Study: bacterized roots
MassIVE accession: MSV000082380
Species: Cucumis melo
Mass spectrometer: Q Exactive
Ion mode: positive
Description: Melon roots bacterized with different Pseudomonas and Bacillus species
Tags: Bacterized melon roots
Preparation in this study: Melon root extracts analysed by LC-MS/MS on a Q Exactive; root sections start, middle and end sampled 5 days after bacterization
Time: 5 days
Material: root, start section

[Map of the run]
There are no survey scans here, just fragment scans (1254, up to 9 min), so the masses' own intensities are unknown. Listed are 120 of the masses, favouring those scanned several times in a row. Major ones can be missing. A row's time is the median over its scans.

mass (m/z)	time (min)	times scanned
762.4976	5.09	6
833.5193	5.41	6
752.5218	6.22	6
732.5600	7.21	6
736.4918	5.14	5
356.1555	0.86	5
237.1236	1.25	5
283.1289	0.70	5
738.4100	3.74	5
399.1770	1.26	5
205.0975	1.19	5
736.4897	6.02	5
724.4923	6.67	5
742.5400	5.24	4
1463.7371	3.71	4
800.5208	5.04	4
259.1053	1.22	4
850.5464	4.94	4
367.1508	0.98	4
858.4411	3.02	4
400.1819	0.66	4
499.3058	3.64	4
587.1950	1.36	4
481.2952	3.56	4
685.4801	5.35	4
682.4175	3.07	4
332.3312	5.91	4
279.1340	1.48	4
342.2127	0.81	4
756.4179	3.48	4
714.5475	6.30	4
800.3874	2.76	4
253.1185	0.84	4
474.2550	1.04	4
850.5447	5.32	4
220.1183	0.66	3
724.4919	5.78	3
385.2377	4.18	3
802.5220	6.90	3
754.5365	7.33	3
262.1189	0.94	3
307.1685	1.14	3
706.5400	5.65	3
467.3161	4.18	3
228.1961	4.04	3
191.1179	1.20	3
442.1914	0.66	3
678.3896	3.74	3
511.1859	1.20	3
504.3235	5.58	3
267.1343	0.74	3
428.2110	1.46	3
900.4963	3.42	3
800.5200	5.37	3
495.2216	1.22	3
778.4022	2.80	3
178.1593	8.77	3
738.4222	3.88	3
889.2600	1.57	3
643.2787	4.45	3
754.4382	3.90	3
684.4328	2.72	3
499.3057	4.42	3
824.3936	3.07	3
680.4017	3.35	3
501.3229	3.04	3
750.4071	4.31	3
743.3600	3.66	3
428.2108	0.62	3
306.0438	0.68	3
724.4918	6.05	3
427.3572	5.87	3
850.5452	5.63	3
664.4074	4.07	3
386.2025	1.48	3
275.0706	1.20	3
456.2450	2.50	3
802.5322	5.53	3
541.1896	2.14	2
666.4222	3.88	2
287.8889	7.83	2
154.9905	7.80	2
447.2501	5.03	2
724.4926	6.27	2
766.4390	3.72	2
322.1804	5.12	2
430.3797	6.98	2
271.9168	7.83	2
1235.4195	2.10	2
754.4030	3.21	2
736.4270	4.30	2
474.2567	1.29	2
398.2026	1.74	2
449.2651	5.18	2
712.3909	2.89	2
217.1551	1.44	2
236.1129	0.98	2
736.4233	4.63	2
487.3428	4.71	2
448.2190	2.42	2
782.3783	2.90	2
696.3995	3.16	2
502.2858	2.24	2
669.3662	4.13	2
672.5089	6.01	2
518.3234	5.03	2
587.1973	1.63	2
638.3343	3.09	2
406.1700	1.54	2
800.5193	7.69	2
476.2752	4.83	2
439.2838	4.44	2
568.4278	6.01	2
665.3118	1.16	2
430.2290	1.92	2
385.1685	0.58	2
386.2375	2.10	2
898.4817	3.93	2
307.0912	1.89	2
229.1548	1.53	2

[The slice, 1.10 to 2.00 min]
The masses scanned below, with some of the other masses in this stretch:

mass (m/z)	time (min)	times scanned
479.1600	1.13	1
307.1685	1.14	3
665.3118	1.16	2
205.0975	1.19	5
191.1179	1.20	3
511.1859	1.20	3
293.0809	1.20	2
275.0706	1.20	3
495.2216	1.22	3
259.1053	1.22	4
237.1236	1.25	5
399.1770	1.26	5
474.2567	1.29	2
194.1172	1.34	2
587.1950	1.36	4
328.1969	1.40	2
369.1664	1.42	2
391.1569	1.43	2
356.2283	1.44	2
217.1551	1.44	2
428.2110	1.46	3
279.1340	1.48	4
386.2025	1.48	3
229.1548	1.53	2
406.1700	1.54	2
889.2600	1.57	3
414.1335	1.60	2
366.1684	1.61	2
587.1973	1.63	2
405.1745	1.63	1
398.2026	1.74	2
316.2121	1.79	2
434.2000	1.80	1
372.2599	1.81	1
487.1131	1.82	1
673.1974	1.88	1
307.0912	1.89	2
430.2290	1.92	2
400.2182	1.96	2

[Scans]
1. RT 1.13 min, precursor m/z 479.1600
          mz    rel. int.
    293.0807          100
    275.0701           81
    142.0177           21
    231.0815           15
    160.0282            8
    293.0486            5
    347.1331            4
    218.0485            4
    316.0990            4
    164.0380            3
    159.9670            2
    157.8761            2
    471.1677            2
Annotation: Candidate ion formulas, none certain: C17H33N2NaO8PS+, score 0.13.

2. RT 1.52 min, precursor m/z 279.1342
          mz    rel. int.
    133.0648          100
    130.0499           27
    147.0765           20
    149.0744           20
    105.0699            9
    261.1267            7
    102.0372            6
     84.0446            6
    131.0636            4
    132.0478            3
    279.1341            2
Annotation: Peaks explained: 147.0765 C5H11N2O3+, 133.0648 C9H9O+, 130.0499 C5H8NO3+. The ion is C14H19N2O4+. Likely class: Carboxylic acids and derivatives.

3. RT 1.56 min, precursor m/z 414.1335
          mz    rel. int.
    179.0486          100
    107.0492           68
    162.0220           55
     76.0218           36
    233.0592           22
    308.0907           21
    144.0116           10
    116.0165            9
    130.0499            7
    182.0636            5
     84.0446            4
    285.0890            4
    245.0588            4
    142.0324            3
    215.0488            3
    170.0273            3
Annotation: Peaks explained: 308.0907 C10H18N3O6S+, 162.0220 C5H8NO3S+, 144.0116 C5H6NO2S+, 116.0165 C4H6NOS+, 107.0492 C7H7O+, 76.0218 C2H6NS+. Tentatively S-(4-Hydroxybenzyl)glutathione, NC(CCC(=O)NC(CSCc1ccc(O)cc1)C(=O)NCC(=O)O)C(=O)O or a related isomer (C17H23N3O7S, [M+H]+).
Structure candidates for C17H23N3O7S [M+H]+, most likely first:
S-(4-Hydroxybenzyl)glutathione, NC(CCC(=O)NC(CSCc1ccc(O)cc1)C(=O)NCC(=O)O)C(=O)O 0.17
NC(CCC(=O)NC(CSCc1ccccc1O)C(=O)NCC(=O)O)C(=O)O 0.03
none of these 0.80

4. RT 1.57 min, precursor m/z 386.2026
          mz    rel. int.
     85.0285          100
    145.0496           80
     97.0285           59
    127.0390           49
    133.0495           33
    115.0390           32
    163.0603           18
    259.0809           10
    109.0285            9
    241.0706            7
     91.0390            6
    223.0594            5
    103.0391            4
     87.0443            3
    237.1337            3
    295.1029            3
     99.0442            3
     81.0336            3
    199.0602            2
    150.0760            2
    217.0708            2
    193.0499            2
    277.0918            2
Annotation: Likely formula C15H28O10 ([M+NH4]+, ion C15H32NO10+).
Structure candidates for C15H28O10 [M+NH4]+, most likely first:
CCCCOC1OC(COC2OCC(O)C(O)C2O)C(O)C(O)C1O (in silico) 0.07
CCC(C)OC1OC(COC2OCC(O)C(O)C2O)C(O)C(O)C1O (in silico) 0.05
CC(C)COC1OC(COC2OCC(O)C(O)C2O)C(O)C(O)C1O (in silico) 0.04
none of these 0.84

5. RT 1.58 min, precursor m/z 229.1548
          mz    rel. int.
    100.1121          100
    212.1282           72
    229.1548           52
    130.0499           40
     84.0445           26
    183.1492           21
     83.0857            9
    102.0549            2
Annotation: Peaks explained: 212.1282 C11H18NO3+, 100.1121 C6H14N+. Likely formula C11H20N2O3 ([M+H]+, ion C11H21N2O3+). Likely class: Carboxylic acids and derivatives.
Structure candidates for C11H20N2O3 [M+H]+, most likely first:
2-amino-5-(cyclohexylamino)-5-oxopentanoic acid, NC(CCC(=O)NC1CCCCC1)C(=O)O 0.49
none of these 0.51

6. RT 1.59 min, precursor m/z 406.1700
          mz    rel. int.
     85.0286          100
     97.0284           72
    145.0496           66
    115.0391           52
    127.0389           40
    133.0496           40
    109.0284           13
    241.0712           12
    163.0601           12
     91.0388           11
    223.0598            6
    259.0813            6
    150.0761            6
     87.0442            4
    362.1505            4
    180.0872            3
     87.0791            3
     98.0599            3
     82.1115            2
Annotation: Likely formula C17H24O10 ([M+NH4]+, ion C17H28NO10+).
Structure candidates for C17H24O10 [M+NH4]+, most likely first:
OC1COC(OCC2OC(Oc3ccccc3)C(O)C(O)C2O)C(O)C1O 0.43
OCC1OC(OCC2OC(Oc3ccccc3)C(O)C(O)C2O)C(O)C1O 0.22
OCC1(O)COC(OCC2OC(Oc3ccccc3)C(O)C(O)C2O)C1O 0.04
none of these 0.31

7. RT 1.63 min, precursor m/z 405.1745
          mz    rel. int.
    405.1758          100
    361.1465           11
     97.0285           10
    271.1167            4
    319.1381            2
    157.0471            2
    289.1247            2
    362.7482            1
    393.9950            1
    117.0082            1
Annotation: Low-mass fragments fit 97.0285 C5H5O2+. Candidate ion formulas, none certain: C16H30NaO10+, score 0.09.

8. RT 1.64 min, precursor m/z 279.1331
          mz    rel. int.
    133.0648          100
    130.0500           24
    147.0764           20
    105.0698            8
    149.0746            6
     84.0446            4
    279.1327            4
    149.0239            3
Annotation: Likely formula C14H18N2O4 ([M+H]+, ion C14H19N2O4+). Likely class: Carboxylic acids and derivatives.
Structure candidates for C14H18N2O4 [M+H]+, most likely first:
NC(=O)CCC(NCC=Cc1ccc(O)cc1)C(=O)O (in silico) 0.08
NC(CCC(=O)NC1CCOc2ccccc21)C(=O)O (in silico) 0.05
none of these 0.87

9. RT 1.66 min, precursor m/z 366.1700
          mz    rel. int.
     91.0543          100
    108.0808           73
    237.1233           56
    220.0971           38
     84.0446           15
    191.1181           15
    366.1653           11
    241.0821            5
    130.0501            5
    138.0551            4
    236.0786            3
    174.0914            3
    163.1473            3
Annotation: Candidate ion formulas, none certain: C14H28N3O6S+, score 0.53. The first would be C14H27N3O6S as [M+H]+. Assuming C14H28N3O6S+: peaks explained: 237.1233 C12H17N2O3+, 220.0971 C12H14NO3+, 191.1181 C11H15N2O+, 108.0808 C7H10N+, 91.0543 C7H7+, 84.0446 C4H6NO+.

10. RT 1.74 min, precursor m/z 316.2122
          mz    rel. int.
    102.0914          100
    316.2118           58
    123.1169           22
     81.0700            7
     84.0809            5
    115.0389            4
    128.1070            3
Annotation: Likely formula C16H29NO5 ([M+H]+, ion C16H30NO5+).
Structure candidates for C16H29NO5 [M+H]+, most likely first:
COC(=O)CCC(=O)OCCN1C(C)(C)CC(O)CC1(C)C 0.11
CC1(C)CC(OC(=O)CCCC(=O)O)CC(C)(C)N1CCO (in silico) 0.03
COC(=O)CCC(=O)OC1CC(C)(C)N(CCO)C(C)(C)C1 (in silico) 0.03
none of these 0.83

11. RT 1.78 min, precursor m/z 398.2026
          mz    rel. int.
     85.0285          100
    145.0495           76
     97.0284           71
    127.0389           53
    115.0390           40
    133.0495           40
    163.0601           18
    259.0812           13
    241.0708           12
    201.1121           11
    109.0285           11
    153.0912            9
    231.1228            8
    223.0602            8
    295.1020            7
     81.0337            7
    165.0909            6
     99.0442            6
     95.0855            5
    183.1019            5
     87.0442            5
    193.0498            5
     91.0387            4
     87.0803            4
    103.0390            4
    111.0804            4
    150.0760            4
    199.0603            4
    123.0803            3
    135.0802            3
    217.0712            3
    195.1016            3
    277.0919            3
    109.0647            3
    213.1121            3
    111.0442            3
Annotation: Tentatively C=C(C)CCOC1OC(COC2OCC(O)C(O)C2O)C(O)C(O)C1O or a related isomer (C16H28O10, [M+NH4]+). Likely class: Fatty Acyls.
Structure candidates for C16H28O10 [M+NH4]+, most likely first:
C=C(C)CCOC1OC(COC2OCC(O)C(O)C2O)C(O)C(O)C1O 0.08
C=C(C)CCOC1OC(COC2OC(CO)C(O)C2O)C(O)C(O)C1O 0.05
CCC=CCOC1OC(COC2OCC(O)C(O)C2O)C(O)C(O)C1O 0.05
none of these 0.82

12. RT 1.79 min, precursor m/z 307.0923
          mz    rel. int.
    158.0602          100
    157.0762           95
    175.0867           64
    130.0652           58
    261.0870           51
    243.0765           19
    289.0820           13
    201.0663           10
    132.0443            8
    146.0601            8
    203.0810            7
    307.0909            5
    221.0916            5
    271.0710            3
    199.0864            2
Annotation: Fragment formulas: 175.0867 C10H11N2O+, 158.0602 C10H8NO+, 157.0762 C10H9N2+. Likely formula C14H14N2O6 ([M+H]+, ion C14H15N2O6+).

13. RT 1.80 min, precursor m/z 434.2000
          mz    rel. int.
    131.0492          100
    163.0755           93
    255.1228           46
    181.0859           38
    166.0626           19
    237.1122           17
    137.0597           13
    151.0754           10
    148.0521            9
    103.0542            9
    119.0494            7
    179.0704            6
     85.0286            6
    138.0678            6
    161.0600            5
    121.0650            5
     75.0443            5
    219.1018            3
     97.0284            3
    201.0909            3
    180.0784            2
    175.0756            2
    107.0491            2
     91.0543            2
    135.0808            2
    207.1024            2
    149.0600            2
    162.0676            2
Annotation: Assigned product ions: 255.1228 C13H19O5+, 163.0755 C10H11O2+, 131.0492 C9H7O+. Tentatively COc1cc(C=CCO)ccc1OC(CO)COC1OC(CO)C(O)C(O)C1O or a related isomer (C19H28O10, [M+NH4]+).
Structure candidates for C19H28O10 [M+NH4]+, most likely first:
COc1cc(C=CCO)ccc1OC(CO)COC1OC(CO)C(O)C(O)C1O 0.28
COc1cc(C=CCOC(CO)COC2OC(CO)C(O)C(O)C2O)ccc1O 0.13
none of these 0.59

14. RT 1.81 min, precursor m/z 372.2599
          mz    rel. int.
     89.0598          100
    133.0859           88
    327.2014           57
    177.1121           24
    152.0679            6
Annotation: Mass differences fit C2H7N to 327.2014. Likely formula C16H34O8 ([M+NH4]+, ion C16H38NO8+). Likely class: Organooxygen compounds.
Structure candidates for C16H34O8 [M+NH4]+, most likely first:
CCOCCOCCOCCOCCOCCOCCOCCO 0.48
none of these 0.52

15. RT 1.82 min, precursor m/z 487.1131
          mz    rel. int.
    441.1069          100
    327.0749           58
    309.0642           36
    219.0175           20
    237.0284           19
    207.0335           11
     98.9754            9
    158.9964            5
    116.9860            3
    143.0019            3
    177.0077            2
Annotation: Reads as metal adduct ion.

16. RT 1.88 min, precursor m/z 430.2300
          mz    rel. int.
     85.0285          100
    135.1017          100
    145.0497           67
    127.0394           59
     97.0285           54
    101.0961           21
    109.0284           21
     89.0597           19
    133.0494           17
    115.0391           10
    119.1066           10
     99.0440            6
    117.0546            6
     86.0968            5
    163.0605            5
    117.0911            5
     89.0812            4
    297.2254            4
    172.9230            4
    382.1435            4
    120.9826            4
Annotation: Likely formula C17H32O11 ([M+NH4]+, ion C17H36NO11+).

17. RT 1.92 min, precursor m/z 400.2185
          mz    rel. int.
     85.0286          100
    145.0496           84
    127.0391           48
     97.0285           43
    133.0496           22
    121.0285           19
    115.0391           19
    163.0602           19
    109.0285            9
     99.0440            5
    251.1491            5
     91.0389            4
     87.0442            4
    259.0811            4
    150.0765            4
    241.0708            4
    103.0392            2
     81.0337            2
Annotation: Likely formula C16H30O10 ([M+NH4]+, ion C16H34NO10+). Likely class: Fatty Acyls.
Structure candidates for C16H30O10 [M+NH4]+, most likely first:
CC(C)CCOC1OC(COC2OCC(O)C(O)C2O)C(O)C(O)C1O 0.13
CCCCCOC1OC(COC2OCC(O)C(O)C2O)C(O)C(O)C1O (in silico) 0.07
none of these 0.80

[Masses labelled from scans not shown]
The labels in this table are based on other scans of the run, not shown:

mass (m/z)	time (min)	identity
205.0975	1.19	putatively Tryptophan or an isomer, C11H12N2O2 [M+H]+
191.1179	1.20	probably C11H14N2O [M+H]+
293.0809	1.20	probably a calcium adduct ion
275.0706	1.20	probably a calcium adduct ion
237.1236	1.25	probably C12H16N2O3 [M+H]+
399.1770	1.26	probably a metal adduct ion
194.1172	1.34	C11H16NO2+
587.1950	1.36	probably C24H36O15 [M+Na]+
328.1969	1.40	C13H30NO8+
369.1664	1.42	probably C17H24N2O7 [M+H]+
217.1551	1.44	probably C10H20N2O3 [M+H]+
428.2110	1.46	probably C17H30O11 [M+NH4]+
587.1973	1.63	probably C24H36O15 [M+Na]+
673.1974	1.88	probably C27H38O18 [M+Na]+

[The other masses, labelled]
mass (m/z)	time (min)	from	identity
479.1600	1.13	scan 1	unknown
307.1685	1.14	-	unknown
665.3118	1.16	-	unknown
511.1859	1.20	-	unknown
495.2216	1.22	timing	probably [2M+Na]+ of the molecule that gives 237.1236 (C12H16N2O3)
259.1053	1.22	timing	probably [M+Na]+ of the molecule that gives 237.1236 (C12H16N2O3)
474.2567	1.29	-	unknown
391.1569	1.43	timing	probably [M+Na]+ of the molecule that gives 386.2025 (C15H28O10)
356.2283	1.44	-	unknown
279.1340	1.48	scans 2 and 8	probably C14H18N2O4 [M+H]+
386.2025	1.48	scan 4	probably C15H28O10 [M+NH4]+
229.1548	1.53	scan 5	probably C11H20N2O3 [M+H]+
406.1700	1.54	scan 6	probably C17H24O10 [M+NH4]+
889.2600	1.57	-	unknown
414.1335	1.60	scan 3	tentatively S-(4-Hydroxybenzyl)glutathione or an isomer, C17H23N3O7S [M+H]+
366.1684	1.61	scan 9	unknown
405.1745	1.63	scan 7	unknown
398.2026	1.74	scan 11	tentatively C=C(C)CCOC1OC(COC2OCC(O)C(O)C2O)C(O)C(O)C1O or an isomer, C16H28O10 [M+NH4]+
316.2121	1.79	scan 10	probably C16H29NO5 [M+H]+
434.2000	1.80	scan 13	tentatively COc1cc(C=CCO)ccc1OC(CO)COC1OC(CO)C(O)C(O)C1O or an isomer, C19H28O10 [M+NH4]+
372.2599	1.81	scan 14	probably C16H34O8 [M+NH4]+
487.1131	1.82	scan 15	probably a metal adduct ion
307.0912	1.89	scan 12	probably C14H14N2O6 [M+H]+
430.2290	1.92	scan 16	probably C17H32O11 [M+NH4]+
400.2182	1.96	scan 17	probably C16H30O10 [M+NH4]+

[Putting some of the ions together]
- At 1.25 min, 3 masses probably come from one molecule, C12H16N2O3: 237.1236 [M+H]+, 259.1053 [M+Na]+ and 495.2216 [2M+Na]+.
- At 1.48 min, 2 masses probably come from one molecule, C15H28O10: 386.2025 [M+NH4]+ and 391.1569 [M+Na]+.